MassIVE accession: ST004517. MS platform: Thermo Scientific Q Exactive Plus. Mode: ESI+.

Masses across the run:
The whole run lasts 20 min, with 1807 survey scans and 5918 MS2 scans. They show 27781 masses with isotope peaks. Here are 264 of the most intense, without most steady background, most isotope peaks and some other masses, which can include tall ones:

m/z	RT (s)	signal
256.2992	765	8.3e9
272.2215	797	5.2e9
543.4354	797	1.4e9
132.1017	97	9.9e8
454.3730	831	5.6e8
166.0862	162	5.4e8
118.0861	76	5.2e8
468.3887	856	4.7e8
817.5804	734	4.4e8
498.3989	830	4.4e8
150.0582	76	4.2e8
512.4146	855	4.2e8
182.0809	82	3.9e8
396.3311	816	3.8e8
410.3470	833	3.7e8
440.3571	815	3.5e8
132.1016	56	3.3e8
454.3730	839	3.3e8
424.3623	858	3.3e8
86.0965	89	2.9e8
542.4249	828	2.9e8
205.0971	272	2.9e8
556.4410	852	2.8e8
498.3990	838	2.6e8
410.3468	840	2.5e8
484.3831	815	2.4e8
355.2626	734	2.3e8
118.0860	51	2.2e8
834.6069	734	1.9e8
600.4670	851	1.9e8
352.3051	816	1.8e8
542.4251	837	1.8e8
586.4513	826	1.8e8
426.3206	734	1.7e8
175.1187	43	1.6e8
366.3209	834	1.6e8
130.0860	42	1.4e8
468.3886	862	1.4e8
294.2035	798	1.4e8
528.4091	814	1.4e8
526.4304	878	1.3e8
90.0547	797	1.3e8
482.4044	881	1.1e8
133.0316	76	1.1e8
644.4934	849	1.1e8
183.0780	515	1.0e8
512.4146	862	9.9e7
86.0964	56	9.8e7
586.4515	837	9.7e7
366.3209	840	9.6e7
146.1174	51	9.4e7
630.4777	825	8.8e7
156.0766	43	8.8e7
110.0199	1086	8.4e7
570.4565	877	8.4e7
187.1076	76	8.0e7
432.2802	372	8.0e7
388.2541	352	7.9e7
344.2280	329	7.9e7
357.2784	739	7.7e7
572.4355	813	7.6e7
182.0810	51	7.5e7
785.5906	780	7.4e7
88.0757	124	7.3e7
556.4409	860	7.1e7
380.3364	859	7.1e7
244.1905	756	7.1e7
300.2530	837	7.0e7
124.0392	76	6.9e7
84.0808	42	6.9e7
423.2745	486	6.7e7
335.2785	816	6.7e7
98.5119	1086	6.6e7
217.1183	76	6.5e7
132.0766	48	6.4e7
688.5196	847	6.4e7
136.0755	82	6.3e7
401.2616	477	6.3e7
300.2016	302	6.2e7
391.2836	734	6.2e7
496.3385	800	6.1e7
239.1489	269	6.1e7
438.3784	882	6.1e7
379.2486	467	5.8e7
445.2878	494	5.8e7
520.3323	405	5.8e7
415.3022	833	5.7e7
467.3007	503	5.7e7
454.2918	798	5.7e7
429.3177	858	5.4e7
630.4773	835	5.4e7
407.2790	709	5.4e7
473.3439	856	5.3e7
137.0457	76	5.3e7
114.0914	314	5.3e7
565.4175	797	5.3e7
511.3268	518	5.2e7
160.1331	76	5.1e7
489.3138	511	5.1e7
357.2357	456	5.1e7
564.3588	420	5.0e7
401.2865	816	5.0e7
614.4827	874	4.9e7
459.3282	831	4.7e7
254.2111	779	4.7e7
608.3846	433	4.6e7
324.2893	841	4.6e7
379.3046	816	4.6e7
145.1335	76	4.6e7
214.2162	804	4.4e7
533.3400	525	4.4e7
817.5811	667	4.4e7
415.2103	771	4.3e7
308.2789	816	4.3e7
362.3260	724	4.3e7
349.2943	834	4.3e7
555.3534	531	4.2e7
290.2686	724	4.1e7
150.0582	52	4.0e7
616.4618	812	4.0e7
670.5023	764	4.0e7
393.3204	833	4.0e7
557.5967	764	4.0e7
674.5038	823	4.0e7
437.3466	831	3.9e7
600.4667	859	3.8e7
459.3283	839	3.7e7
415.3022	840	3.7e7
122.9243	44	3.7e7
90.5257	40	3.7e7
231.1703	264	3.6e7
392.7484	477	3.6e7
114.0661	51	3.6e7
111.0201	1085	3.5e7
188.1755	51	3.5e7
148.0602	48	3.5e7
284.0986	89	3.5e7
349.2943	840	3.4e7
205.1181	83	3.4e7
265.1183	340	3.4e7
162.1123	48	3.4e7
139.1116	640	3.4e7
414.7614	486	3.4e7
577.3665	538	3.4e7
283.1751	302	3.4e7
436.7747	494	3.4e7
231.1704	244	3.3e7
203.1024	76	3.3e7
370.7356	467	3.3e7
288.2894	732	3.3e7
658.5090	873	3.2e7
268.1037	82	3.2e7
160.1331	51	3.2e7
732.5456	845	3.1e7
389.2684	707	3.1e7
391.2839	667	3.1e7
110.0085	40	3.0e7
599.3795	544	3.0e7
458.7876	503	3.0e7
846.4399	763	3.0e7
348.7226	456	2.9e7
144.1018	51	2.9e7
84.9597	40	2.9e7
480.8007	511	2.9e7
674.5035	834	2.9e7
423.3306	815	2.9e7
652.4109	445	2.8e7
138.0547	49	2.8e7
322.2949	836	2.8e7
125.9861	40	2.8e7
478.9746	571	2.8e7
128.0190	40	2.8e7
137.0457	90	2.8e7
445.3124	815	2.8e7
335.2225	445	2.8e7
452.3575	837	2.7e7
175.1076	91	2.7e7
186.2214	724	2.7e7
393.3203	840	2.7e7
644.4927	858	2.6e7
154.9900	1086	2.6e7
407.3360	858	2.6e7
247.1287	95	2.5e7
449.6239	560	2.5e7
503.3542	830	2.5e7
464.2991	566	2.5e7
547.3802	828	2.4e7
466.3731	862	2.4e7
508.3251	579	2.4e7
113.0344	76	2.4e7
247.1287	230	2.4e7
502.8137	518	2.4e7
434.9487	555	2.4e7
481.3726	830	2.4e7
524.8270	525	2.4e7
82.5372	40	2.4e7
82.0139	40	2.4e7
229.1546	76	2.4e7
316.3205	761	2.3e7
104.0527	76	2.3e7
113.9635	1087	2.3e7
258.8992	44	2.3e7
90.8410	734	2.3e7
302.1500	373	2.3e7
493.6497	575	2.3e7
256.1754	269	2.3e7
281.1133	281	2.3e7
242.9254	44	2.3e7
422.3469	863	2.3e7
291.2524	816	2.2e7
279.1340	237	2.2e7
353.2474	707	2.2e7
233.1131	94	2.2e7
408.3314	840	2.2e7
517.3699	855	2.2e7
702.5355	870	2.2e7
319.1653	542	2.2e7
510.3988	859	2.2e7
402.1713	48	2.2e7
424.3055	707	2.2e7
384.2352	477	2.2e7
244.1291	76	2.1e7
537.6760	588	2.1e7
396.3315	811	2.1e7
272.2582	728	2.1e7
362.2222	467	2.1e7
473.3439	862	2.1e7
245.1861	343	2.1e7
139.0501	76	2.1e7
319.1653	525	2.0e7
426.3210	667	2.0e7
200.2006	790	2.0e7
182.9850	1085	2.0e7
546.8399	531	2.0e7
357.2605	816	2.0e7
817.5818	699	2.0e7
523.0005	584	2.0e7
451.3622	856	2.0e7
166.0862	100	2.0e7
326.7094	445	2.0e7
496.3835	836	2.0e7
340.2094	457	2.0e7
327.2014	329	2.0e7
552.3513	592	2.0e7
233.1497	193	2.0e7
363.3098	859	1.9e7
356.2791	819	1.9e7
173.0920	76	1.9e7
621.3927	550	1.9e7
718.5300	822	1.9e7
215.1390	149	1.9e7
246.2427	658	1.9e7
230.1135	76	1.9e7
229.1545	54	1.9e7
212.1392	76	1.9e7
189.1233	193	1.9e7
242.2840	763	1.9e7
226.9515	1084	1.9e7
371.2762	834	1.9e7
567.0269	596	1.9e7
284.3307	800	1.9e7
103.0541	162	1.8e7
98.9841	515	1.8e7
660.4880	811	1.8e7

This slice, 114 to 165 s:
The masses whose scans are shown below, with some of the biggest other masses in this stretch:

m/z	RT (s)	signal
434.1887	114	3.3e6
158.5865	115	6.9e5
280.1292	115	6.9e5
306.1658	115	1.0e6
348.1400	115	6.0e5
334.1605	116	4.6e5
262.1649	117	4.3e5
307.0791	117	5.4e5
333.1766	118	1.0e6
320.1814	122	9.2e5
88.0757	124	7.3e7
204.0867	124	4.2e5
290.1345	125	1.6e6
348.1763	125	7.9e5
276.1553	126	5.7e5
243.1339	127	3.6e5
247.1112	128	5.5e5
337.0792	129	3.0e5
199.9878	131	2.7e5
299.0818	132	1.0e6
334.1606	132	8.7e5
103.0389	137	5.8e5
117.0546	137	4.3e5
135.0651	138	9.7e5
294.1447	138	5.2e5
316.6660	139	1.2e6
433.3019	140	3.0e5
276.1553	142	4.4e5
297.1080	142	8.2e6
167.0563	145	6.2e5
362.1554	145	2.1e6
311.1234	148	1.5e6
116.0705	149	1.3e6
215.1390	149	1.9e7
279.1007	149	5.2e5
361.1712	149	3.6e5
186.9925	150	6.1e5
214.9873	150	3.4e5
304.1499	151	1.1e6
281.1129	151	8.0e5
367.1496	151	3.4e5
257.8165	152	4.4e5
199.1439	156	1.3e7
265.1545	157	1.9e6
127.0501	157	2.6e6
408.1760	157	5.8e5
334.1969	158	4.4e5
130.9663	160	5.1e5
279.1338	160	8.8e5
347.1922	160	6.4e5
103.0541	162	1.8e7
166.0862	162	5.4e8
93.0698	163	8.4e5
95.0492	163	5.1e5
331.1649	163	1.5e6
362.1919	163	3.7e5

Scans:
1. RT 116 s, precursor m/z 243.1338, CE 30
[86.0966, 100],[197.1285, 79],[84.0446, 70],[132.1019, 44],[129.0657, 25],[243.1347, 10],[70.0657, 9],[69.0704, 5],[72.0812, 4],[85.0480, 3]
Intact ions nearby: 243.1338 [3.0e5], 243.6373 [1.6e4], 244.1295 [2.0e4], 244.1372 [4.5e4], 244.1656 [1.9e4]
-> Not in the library, but it fragments like Pyroglutamylvaline (CC(C)C(NC(=O)C1CCC(=O)N1)C(=O)O) offset by +14.0157 = +CH2. (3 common, 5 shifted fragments) Ion C11H19N2O4+, neutral C11H18N2O4. Likely change: one more CH2 (methylated form or homolog). The link is tentative.
Peak assignments: 69.0704: C5H9+; 70.0657: C4H8N+; 72.0812: C4H10N+; 84.0446: C4H6NO+; 86.0966: C5H12N+; 129.0657: C5H9N2O2+; 132.1019: C6H14NO2+; 197.1285: C10H17N2O2+; 243.1347: precursor

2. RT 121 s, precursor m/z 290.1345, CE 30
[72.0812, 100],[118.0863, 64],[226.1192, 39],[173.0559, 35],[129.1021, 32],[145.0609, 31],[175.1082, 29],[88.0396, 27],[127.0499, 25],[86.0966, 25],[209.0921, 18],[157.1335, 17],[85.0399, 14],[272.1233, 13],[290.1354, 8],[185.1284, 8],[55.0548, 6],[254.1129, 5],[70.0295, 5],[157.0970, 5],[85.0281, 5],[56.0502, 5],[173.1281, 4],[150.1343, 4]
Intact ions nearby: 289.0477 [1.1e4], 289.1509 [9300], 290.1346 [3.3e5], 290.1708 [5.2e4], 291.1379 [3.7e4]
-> Likely formula C11H19N3O6 ([M+H]+, ion C11H20N3O6+). Class: Polypeptides.
Chance of each structure for C11H19N3O6 [M+H]+: Asp-Gly-Val, CC(C)C(NC(=O)CNC(=O)C(N)CC(=O)O)C(=O)O: 0.43; something else: 0.57
Peak assignments: 55.0548: C4H7+; 56.0502: C3H6N+; 70.0295: C3H4NO+; 72.0812: C4H10N+; 85.0281: C4H5O2+; 85.0399: C3H5N2O+; 86.0966: C5H12N+; 88.0396: C3H6NO2+; 118.0863: C5H12NO2+; 127.0499: C5H7N2O2+; 129.1021: C6H13N2O+; 145.0609: C5H9N2O3+; 157.0970: C7H13N2O2+; 157.1335: C8H17N2O+; 173.0559: C6H9N2O4+; 173.1281: C8H17N2O2+; 175.1082: C7H15N2O3+; 185.1284: C9H17N2O2+; 209.0921: C10H13N2O3+; 226.1192: C10H16N3O3+; 254.1129: C11H16N3O4+; 272.1233: C11H18N3O5+; 290.1354: precursor

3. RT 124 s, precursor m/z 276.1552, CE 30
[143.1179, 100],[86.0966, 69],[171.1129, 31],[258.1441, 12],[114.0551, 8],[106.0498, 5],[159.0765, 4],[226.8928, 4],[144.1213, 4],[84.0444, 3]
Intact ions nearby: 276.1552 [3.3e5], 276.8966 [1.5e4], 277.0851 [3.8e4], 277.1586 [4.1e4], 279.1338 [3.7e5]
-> Likely formula C11H21N3O5 ([M+H]+, ion C11H22N3O5+). Class: Polypeptides.
Chance of each structure for C11H21N3O5 [M+H]+: Gly-Leu-Ser, CC(C)CC(NC(=O)CN)C(=O)NC(CO)C(=O)O: 0.15; something else: 0.85
Peak assignments: 86.0966: C5H12N+; 106.0498: C3H8NO3+; 114.0551: C5H8NO2+; 143.1179: C7H15N2O+; 159.0765: C6H11N2O3+; 171.1129: C8H15N2O2+; 258.1441: C11H20N3O4+

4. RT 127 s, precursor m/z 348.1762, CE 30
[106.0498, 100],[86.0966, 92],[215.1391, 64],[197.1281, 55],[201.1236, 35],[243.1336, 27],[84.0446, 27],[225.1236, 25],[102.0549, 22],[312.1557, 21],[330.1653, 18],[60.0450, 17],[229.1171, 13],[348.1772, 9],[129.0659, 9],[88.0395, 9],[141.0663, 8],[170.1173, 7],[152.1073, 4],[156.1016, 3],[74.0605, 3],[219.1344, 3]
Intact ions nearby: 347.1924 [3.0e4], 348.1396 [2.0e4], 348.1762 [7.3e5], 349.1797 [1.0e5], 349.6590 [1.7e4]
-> [M+H]+ of C14H25N3O7; a weak lead is Glu-Leu-Ser, CC(C)CC(NC(=O)C(N)CCC(=O)O)C(=O)NC(CO)C(=O)O or something close to it. Class: Polypeptides.
Chance of each structure for C14H25N3O7 [M+H]+: Glu-Leu-Ser, CC(C)CC(NC(=O)C(N)CCC(=O)O)C(=O)NC(CO)C(=O)O: 0.05; Leu-Glu-Ser, CC(C)CC(N)C(=O)NC(CCC(=O)O)C(=O)NC(CO)C(=O)O: 0.04; Ile-Glu-Ser, CCC(C)C(N)C(=O)NC(CCC(=O)O)C(=O)NC(CO)C(=O)O: 0.04; something else: 0.87
Peak assignments: 60.0450: C2H6NO+; 84.0446: C4H6NO+; 86.0966: C5H12N+; 88.0395: C3H6NO2+; 102.0549: C4H8NO2+; 106.0498: C3H8NO3+; 129.0659: C5H9N2O2+; 141.0663: C6H9N2O2+; 170.1173: C9H16NO2+; 197.1281: C10H17N2O2+; 201.1236: C9H17N2O3+; 215.1391: C10H19N2O3+; 225.1236: C11H17N2O3+; 243.1336: C11H19N2O4+; 312.1557: C14H22N3O5+; 330.1653: C14H24N3O6+; 348.1772: precursor

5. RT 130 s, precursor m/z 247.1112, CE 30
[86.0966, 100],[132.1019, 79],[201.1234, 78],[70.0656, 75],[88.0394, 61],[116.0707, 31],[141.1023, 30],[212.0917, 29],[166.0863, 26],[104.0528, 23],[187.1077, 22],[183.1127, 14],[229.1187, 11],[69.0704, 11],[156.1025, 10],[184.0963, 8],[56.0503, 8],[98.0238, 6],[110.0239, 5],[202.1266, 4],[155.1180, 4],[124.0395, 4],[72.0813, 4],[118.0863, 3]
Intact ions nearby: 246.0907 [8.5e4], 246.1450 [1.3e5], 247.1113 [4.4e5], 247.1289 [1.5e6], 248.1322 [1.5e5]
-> Best ion formula, uncertain: C10H19N2O3S+. The spectrum may be mixed.
Chance of each structure for C10H18N2O3S [M+H]+: Prolyl-Methionine, CSCCC(NC(=O)C1CCCN1)C(=O)O: 0.11; something else: 0.89
Peak assignments: 56.0503: C3H6N+; 69.0704: C5H9+; 70.0656: C4H8N+; 86.0966: C5H12N+; 88.0394: C3H6NO2+; 98.0238: C4H4NO2+; 104.0528: C4H10NS+; 110.0239: C5H4NO2+; 116.0707: C5H10NO2+; 132.1019: C6H14NO2+; 141.1023: C7H13N2O+; 155.1180: C8H15N2O+; 156.1025: C8H14NO2+; 166.0863: C9H12NO2+; 183.1127: C9H15N2O2+; 184.0963: C9H14NO3+; 187.1077: C8H15N2O3+; 201.1234: C9H17N2O3+

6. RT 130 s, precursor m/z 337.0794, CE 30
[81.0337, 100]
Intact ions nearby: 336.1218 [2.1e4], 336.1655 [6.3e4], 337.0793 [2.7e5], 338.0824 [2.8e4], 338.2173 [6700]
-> Likely formula C11H17N2O8P ([M+H]+, ion C11H18N2O8P+).
Chance of each structure for C11H17N2O8P [M+H]+: COP(=O)(O)OCC1OC(n2cc(C)c(=O)[nH]c2=O)CC1O: 0.10; COC1CC(n2cc(C)c(=O)[nH]c2=O)OC1COP(=O)(O)O: 0.10; Cc1cn(C2CC(O)C(COCP(=O)(O)O)O2)c(=O)[nH]c1=O: 0.03; something else: 0.77
Peak assignments: 81.0337: C5H5O+

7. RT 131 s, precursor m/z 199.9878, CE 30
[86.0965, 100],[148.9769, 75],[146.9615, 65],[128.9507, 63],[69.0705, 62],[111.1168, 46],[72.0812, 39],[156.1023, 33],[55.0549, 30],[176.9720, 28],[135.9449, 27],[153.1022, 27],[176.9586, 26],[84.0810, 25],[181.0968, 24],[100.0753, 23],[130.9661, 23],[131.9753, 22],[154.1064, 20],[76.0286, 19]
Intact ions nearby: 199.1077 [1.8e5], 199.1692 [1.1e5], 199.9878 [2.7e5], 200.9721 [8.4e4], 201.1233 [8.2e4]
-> Likely iron adduct ion: FeC5H8N2O3+.

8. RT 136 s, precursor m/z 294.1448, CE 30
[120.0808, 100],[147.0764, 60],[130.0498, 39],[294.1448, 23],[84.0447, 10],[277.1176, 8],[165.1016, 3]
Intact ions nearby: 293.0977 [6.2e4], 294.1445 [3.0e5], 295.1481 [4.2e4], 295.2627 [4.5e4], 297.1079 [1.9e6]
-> Tentative: Phe-Gln (C14H19N3O4, [M+H]+), NC(=O)CCC(NC(=O)C(N)Cc1ccccc1)C(=O)O, or a close isomer.
Peak assignments: 84.0447: C4H6NO+; 120.0808: C8H10N+; 130.0498: C5H8NO3+; 147.0764: C5H11N2O3+; 165.1016: C9H13N2O+; 277.1176: C14H17N2O4+; 294.1448: precursor

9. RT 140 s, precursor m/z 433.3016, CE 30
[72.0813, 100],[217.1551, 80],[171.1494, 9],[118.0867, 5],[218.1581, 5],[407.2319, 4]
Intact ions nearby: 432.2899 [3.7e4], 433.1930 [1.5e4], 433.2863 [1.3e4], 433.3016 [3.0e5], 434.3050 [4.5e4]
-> Composition C20H41N4O6+; not identified further.
Peak assignments: 72.0813: C4H10N+; 118.0867: C5H12NO2+; 171.1494: C9H19N2O+; 217.1551: C10H21N2O3+

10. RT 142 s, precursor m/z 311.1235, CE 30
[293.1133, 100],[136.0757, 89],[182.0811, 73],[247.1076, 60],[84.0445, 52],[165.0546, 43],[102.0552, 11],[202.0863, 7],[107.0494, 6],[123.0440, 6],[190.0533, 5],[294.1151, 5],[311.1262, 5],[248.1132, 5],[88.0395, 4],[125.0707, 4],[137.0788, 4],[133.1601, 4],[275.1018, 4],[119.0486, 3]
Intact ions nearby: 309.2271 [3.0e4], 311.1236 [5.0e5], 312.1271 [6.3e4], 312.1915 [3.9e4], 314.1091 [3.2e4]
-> Neutral formula C14H18N2O6 ([M+H]+); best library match alpha-Glutamyl-Tyrosine, SMILES NC(CCC(=O)O)C(=O)NC(Cc1ccc(O)cc1)C(=O)O.
Peak assignments: 84.0445: C4H6NO+; 102.0552: C4H8NO2+ from *C(N)CCC(=O)O; 136.0757: C8H10NO+ tyrosine immonium; 165.0546: C9H9O3+ from *C(Cc1ccc(O)cc1)C(=O)O; 182.0811: C9H12NO3+ from *NC(Cc1ccc(O)cc1)C(=O)O; 202.0863: C12H12NO2+; 247.1076: C13H15N2O3+; 293.1133: C14H17N2O5+; 311.1262: precursor

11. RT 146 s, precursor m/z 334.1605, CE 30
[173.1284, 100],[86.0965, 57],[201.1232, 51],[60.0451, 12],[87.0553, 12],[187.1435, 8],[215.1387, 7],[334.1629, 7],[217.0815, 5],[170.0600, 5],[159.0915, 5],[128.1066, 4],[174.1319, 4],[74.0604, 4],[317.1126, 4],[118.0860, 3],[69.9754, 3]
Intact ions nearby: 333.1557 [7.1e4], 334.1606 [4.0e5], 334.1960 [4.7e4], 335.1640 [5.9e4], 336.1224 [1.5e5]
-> Likely formula C13H23N3O7 ([M+H]+, ion C13H24N3O7+).
Chance of each structure for C13H23N3O7 [M+H]+: Ser-Leu-Asp, CC(C)CC(NC(=O)C(N)CO)C(=O)NC(CC(=O)O)C(=O)O: 0.11; Ser-Ile-Asp, CCC(C)C(NC(=O)C(N)CO)C(=O)NC(CC(=O)O)C(=O)O: 0.03; something else: 0.86
Peak assignments: 60.0451: C2H6NO+; 86.0965: C5H12N+; 87.0553: C3H7N2O+; 128.1066: C7H14NO+; 159.0915: C10H11N2+; 170.0600: C11H8NO+; 173.1284: C8H17N2O2+; 187.1435: C9H19N2O2+; 201.1232: C9H17N2O3+; 215.1387: C10H19N2O3+; 217.0815: C8H13N2O5+; 334.1629: precursor

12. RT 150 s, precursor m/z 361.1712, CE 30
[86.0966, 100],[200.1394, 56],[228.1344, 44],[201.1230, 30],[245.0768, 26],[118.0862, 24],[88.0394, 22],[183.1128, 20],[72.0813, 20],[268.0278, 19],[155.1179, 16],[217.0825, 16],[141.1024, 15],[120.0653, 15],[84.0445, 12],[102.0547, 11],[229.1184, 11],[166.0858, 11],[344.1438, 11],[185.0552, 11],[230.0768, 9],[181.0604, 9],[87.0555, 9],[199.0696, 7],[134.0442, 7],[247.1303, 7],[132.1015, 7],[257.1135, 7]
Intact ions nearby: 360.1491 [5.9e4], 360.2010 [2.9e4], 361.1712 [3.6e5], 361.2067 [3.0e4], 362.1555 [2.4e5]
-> [M+H]+ of C14H24N4O7; a weak lead is Asp-Asn-Leu, CC(C)CC(NC(=O)C(CC(N)=O)NC(=O)C(N)CC(=O)O)C(=O)O or something close to it.
Peak assignments: 72.0813: C4H10N+; 84.0445: C4H6NO+; 86.0966: C5H12N+; 87.0555: C3H7N2O+; 88.0394: C3H6NO2+; 102.0547: C4H8NO2+; 118.0862: C5H12NO2+; 120.0653: C4H10NO3+; 132.1015: C6H14NO2+; 134.0442: C4H8NO4+; 141.1024: C7H13N2O+; 155.1179: C8H15N2O+; 166.0858: C9H12NO2+; 181.0604: C8H9N2O3+; 183.1128: C9H15N2O2+; 185.0552: C7H9N2O4+; 200.1394: C9H18N3O2+; 201.1230: C9H17N2O3+; 217.0825: C8H13N2O5+; 228.1344: C10H18N3O3+; 229.1184: C10H17N2O4+; 230.0768: C8H12N3O5+; 245.0768: C9H13N2O6+; 257.1135: C11H17N2O5+; 344.1438: C14H22N3O7+

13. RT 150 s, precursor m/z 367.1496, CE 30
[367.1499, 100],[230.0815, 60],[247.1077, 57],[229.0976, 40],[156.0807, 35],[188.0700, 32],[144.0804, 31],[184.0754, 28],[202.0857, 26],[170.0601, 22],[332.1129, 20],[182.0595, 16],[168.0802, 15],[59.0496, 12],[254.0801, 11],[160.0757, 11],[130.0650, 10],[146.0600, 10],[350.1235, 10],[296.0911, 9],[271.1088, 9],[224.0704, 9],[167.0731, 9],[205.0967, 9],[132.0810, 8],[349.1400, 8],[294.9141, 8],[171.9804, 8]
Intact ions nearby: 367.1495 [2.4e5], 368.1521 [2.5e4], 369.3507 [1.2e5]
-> Mass differences fit NH3 to 350.1235, H2O to 349.1400, H2O + NH3 to 332.1129, C6H10O5 to 205.0967. Ranked ion formulas (unconfirmed): C17H23N2O7+ 0.91. If right, neutral C17H22N2O7, [M+H]+. Under C17H23N2O7+: fragments: 350.1235 C17H20NO7+, 349.1400 C17H21N2O6+, 332.1129 C17H18NO6+, 296.0911 C17H14NO4+, 271.1088 C15H15N2O3+, 254.0801 C15H12NO3+, 247.1077 C13H15N2O3+, 230.0815 C13H12NO3+, 229.0976 C13H13N2O2+, 224.0704 C14H10NO2+, 205.0967 C11H13N2O2+, 202.0857 C12H12NO2+, 188.0700 C11H10NO2+, 184.0754 C12H10NO+, 182.0595 C12H8NO+, 170.0601 C11H8NO+, 168.0802 C12H10N+, 160.0757 C10H10NO+, 156.0807 C11H10N+, 146.0600 C9H8NO+, 144.0804 C10H10N+, 132.0810 C9H10N+, 130.0650 C9H8N+, 59.0496 C3H7O+. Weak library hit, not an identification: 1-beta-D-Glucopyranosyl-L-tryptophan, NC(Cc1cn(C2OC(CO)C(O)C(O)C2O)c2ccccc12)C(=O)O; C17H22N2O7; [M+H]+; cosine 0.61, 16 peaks.

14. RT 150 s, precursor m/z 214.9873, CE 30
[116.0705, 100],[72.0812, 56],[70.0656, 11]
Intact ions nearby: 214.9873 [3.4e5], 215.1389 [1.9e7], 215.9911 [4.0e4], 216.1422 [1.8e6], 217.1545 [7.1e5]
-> Unassigned. The spectrum may be mixed.

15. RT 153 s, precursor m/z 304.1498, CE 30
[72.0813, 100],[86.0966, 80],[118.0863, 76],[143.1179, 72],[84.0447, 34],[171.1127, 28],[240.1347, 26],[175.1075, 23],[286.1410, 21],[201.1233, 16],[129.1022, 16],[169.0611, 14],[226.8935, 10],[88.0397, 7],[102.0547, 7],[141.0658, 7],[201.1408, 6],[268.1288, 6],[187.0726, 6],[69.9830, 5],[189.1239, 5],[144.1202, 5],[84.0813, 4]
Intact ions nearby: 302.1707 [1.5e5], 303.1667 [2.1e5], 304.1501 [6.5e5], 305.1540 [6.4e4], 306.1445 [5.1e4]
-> Likely formula C12H21N3O6 ([M+H]+, ion C12H22N3O6+).
Chance of each structure for C12H21N3O6 [M+H]+: Gly-Ile-Asp, CCC(C)C(NC(=O)CN)C(=O)NC(CC(=O)O)C(=O)O: 0.25; Gly-Leu-Asp, CC(C)CC(NC(=O)CN)C(=O)NC(CC(=O)O)C(=O)O: 0.08; something else: 0.67
Peak assignments: 72.0813: C4H10N+; 84.0447: C4H6NO+; 86.0966: C5H12N+; 88.0397: C3H6NO2+; 102.0547: C4H8NO2+; 118.0863: C5H12NO2+; 129.1022: C6H13N2O+; 141.0658: C6H9N2O2+; 143.1179: C7H15N2O+; 169.0611: C7H9N2O3+; 171.1127: C8H15N2O2+; 175.1075: C7H15N2O3+; 189.1239: C8H17N2O3+; 201.1233: C9H17N2O3+; 240.1347: C11H18N3O3+; 268.1288: C12H18N3O4+; 286.1410: C12H20N3O5+

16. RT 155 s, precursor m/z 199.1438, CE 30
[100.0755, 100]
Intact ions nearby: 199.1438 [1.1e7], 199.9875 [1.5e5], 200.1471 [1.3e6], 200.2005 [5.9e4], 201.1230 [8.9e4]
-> Composition C10H19N2O2+; not identified further.
Peak assignments: 100.0755: C5H10NO+

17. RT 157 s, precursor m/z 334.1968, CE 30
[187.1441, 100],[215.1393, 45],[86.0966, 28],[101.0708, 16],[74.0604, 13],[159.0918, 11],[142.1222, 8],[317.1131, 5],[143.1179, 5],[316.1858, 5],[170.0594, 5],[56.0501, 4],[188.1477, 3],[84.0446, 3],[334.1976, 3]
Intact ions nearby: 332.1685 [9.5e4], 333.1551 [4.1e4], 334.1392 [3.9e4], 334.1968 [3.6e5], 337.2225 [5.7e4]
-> Likely formula C14H27N3O6 ([M+H]+, ion C14H28N3O6+).
Chance of each structure for C14H27N3O6 [M+H]+: Thr-Leu-Thr, CC(C)CC(NC(=O)C(N)C(C)O)C(=O)NC(C(=O)O)C(C)O: 0.10; Thr-Ile-Thr, CCC(C)C(NC(=O)C(N)C(C)O)C(=O)NC(C(=O)O)C(C)O: 0.10; something else: 0.80
Peak assignments: 74.0604: C3H8NO+; 86.0966: C5H12N+; 101.0708: C4H9N2O+; 142.1222: C8H16NO+; 143.1179: C7H15N2O+; 159.0918: C10H11N2+; 170.0594: C11H8NO+; 187.1441: C9H19N2O2+; 215.1393: C10H19N2O3+; 316.1858: C14H26N3O5+; 334.1976: precursor

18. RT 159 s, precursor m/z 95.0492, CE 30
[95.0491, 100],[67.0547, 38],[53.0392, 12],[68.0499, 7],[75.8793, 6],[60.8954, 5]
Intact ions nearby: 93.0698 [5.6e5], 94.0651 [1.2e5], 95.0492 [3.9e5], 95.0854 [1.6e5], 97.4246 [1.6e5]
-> Composition C6H7O+; not identified further.
Peak assignments: 53.0392: C4H5+; 67.0547: C5H7+; 95.0491: precursor

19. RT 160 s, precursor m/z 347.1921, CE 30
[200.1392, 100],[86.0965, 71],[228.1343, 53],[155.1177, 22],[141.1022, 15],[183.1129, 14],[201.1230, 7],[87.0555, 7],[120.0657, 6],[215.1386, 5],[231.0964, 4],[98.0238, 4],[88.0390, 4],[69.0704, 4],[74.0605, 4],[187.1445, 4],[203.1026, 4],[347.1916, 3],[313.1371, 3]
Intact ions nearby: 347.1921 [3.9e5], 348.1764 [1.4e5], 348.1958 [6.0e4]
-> Likely formula C14H26N4O6 ([M+H]+, ion C14H27N4O6+). Class: Polypeptides.
Chance of each structure for C14H26N4O6 [M+H]+: Asn-Ile-Thr, CCC(C)C(NC(=O)C(N)CC(N)=O)C(=O)NC(C(=O)O)C(C)O: 0.06; Asn-Leu-Thr, CC(C)CC(NC(=O)C(N)CC(N)=O)C(=O)NC(C(=O)O)C(C)O: 0.04; something else: 0.90
Peak assignments: 69.0704: C5H9+; 86.0965: C5H12N+; 87.0555: C3H7N2O+; 88.0390: C3H6NO2+; 98.0238: C4H4NO2+; 120.0657: C4H10NO3+; 141.1022: C7H13N2O+; 155.1177: C8H15N2O+; 183.1129: C9H15N2O2+; 200.1392: C9H18N3O2+; 201.1230: C9H17N2O3+; 215.1386: C10H19N2O3+; 228.1343: C10H18N3O3+; 347.1916: precursor

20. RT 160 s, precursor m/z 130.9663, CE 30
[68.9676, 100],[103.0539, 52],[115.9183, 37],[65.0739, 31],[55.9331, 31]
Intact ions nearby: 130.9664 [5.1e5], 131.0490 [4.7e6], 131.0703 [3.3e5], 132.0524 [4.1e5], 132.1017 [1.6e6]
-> Reads as inorganic or metal-containing ion. The spectrum may be mixed.

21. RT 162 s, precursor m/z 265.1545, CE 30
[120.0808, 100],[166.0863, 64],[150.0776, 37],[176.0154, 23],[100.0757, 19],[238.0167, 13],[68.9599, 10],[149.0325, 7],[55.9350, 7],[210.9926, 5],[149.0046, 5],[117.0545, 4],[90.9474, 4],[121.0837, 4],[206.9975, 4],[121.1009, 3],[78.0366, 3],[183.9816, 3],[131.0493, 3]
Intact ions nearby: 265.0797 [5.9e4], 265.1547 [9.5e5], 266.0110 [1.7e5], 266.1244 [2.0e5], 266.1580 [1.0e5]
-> Likely formula C14H20N2O3 ([M+H]+, ion C14H21N2O3+).
Chance of each structure for C14H20N2O3 [M+H]+: 2-(4-aminopentanoylamino)-3-phenylpropanoic acid, CC(N)CCC(=O)NC(Cc1ccccc1)C(=O)O: 0.14; 2-(5-aminopentanoylamino)-3-phenylpropanoic acid, NCCCCC(=O)NC(Cc1ccccc1)C(=O)O: 0.14; 2-[(4-amino-2-methylbutanoyl)amino]-3-phenylpropanoic acid, CC(CCN)C(=O)NC(Cc1ccccc1)C(=O)O: 0.04; something else: 0.68
Peak assignments: 100.0757: C5H10NO+; 120.0808: C8H10N+; 166.0863: C9H12NO2+

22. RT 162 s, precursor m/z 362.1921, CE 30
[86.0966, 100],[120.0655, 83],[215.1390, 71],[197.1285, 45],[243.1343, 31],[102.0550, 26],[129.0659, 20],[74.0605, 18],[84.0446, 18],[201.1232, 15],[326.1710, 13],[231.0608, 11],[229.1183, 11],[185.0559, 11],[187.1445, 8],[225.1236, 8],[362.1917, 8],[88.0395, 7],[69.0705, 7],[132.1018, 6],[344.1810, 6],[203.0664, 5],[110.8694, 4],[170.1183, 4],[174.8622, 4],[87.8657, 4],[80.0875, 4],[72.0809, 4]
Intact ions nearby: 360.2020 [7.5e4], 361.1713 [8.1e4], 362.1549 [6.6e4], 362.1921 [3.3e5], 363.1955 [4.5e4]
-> Likely formula C15H27N3O7 ([M+H]+, ion C15H28N3O7+). Class: Polypeptides.
Chance of each structure for C15H27N3O7 [M+H]+: Ile-Glu-Thr, CCC(C)C(N)C(=O)NC(CCC(=O)O)C(=O)NC(C(=O)O)C(C)O: 0.12; Leu-Glu-Thr, CC(C)CC(N)C(=O)NC(CCC(=O)O)C(=O)NC(C(=O)O)C(C)O: 0.05; something else: 0.83
Peak assignments: 69.0705: C5H9+; 74.0605: C3H8NO+; 84.0446: C4H6NO+; 86.0966: C5H12N+; 88.0395: C3H6NO2+; 102.0550: C4H8NO2+; 120.0655: C4H10NO3+; 129.0659: C5H9N2O2+; 132.1018: C6H14NO2+; 185.0559: C7H9N2O4+; 187.1445: C9H19N2O2+; 197.1285: C10H17N2O2+; 201.1232: C9H17N2O3+; 203.0664: C7H11N2O5+; 215.1390: C10H19N2O3+; 225.1236: C11H17N2O3+; 229.1183: C10H17N2O4+; 231.0608: C8H11N2O6+; 243.1343: C11H19N2O4+; 326.1710: C15H24N3O5+; 344.1810: C15H26N3O6+; 362.1917: precursor

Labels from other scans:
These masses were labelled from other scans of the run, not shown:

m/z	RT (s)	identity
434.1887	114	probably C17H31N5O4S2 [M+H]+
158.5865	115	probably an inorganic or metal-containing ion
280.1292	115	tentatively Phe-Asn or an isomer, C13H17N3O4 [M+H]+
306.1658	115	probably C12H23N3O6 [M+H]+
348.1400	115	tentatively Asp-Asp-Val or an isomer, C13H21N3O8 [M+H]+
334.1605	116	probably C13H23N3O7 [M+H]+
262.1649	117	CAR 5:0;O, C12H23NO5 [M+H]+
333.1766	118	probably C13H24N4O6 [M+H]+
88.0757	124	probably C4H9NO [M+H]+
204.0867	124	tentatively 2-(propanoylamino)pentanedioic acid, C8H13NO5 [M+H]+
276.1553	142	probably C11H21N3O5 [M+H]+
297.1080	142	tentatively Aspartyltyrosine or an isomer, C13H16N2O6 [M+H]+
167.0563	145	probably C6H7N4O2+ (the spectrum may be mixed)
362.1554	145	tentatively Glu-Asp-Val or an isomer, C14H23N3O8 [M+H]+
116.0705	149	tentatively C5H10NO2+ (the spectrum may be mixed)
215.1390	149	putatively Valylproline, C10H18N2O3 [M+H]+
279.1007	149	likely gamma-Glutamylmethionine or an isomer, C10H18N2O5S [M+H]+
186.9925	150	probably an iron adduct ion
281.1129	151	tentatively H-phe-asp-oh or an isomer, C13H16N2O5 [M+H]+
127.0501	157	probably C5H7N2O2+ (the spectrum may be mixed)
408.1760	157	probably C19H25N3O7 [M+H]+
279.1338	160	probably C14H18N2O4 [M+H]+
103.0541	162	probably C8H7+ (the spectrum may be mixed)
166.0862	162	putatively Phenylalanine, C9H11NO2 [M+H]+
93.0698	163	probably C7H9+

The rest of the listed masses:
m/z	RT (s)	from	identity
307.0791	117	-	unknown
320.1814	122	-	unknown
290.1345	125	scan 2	probably C11H19N3O6 [M+H]+
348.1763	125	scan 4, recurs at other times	tentatively Glu-Leu-Ser or an isomer, C14H25N3O7 [M+H]+ (perhaps background, or a peak's tail)
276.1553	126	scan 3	probably C11H21N3O5 [M+H]+
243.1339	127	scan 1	C11H19N2O4+
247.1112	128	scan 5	tentatively C10H19N2O3S+ (the spectrum may be mixed)
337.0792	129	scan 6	probably C11H17N2O8P [M+H]+
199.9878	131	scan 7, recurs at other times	probably an iron adduct ion (perhaps background, or a peak's tail)
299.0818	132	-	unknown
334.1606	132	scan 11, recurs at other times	probably C13H23N3O7 [M+H]+ (perhaps background, or a peak's tail)
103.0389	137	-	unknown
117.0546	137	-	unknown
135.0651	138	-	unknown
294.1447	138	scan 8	tentatively Phe-Gln or an isomer, C14H19N3O4 [M+H]+
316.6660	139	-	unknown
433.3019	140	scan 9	C20H41N4O6+
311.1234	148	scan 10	putatively alpha-Glutamyl-Tyrosine, C14H18N2O6 [M+H]+
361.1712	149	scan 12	tentatively Asp-Asn-Leu or an isomer, C14H24N4O7 [M+H]+
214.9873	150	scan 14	unknown
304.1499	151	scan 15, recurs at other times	probably C12H21N3O6 [M+H]+ (perhaps background, or a peak's tail)
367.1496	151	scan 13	unknown
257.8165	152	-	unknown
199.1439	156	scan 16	C10H19N2O2+
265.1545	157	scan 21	probably C14H20N2O3 [M+H]+
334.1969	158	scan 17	probably C14H27N3O6 [M+H]+
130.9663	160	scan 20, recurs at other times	probably an inorganic or metal-containing ion (perhaps background, or a peak's tail)
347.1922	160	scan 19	probably C14H26N4O6 [M+H]+
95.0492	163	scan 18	C6H7O+
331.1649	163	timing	probably [2M+H]+ of the molecule that gives 166.0862 (putatively Phenylalanine)
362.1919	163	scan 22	probably C15H27N3O7 [M+H]+

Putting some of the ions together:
- At 162 s, 2 masses probably come from one molecule, putatively Phenylalanine (C9H11NO2): 166.0862 [M+H]+ and 331.1649 [2M+H]+.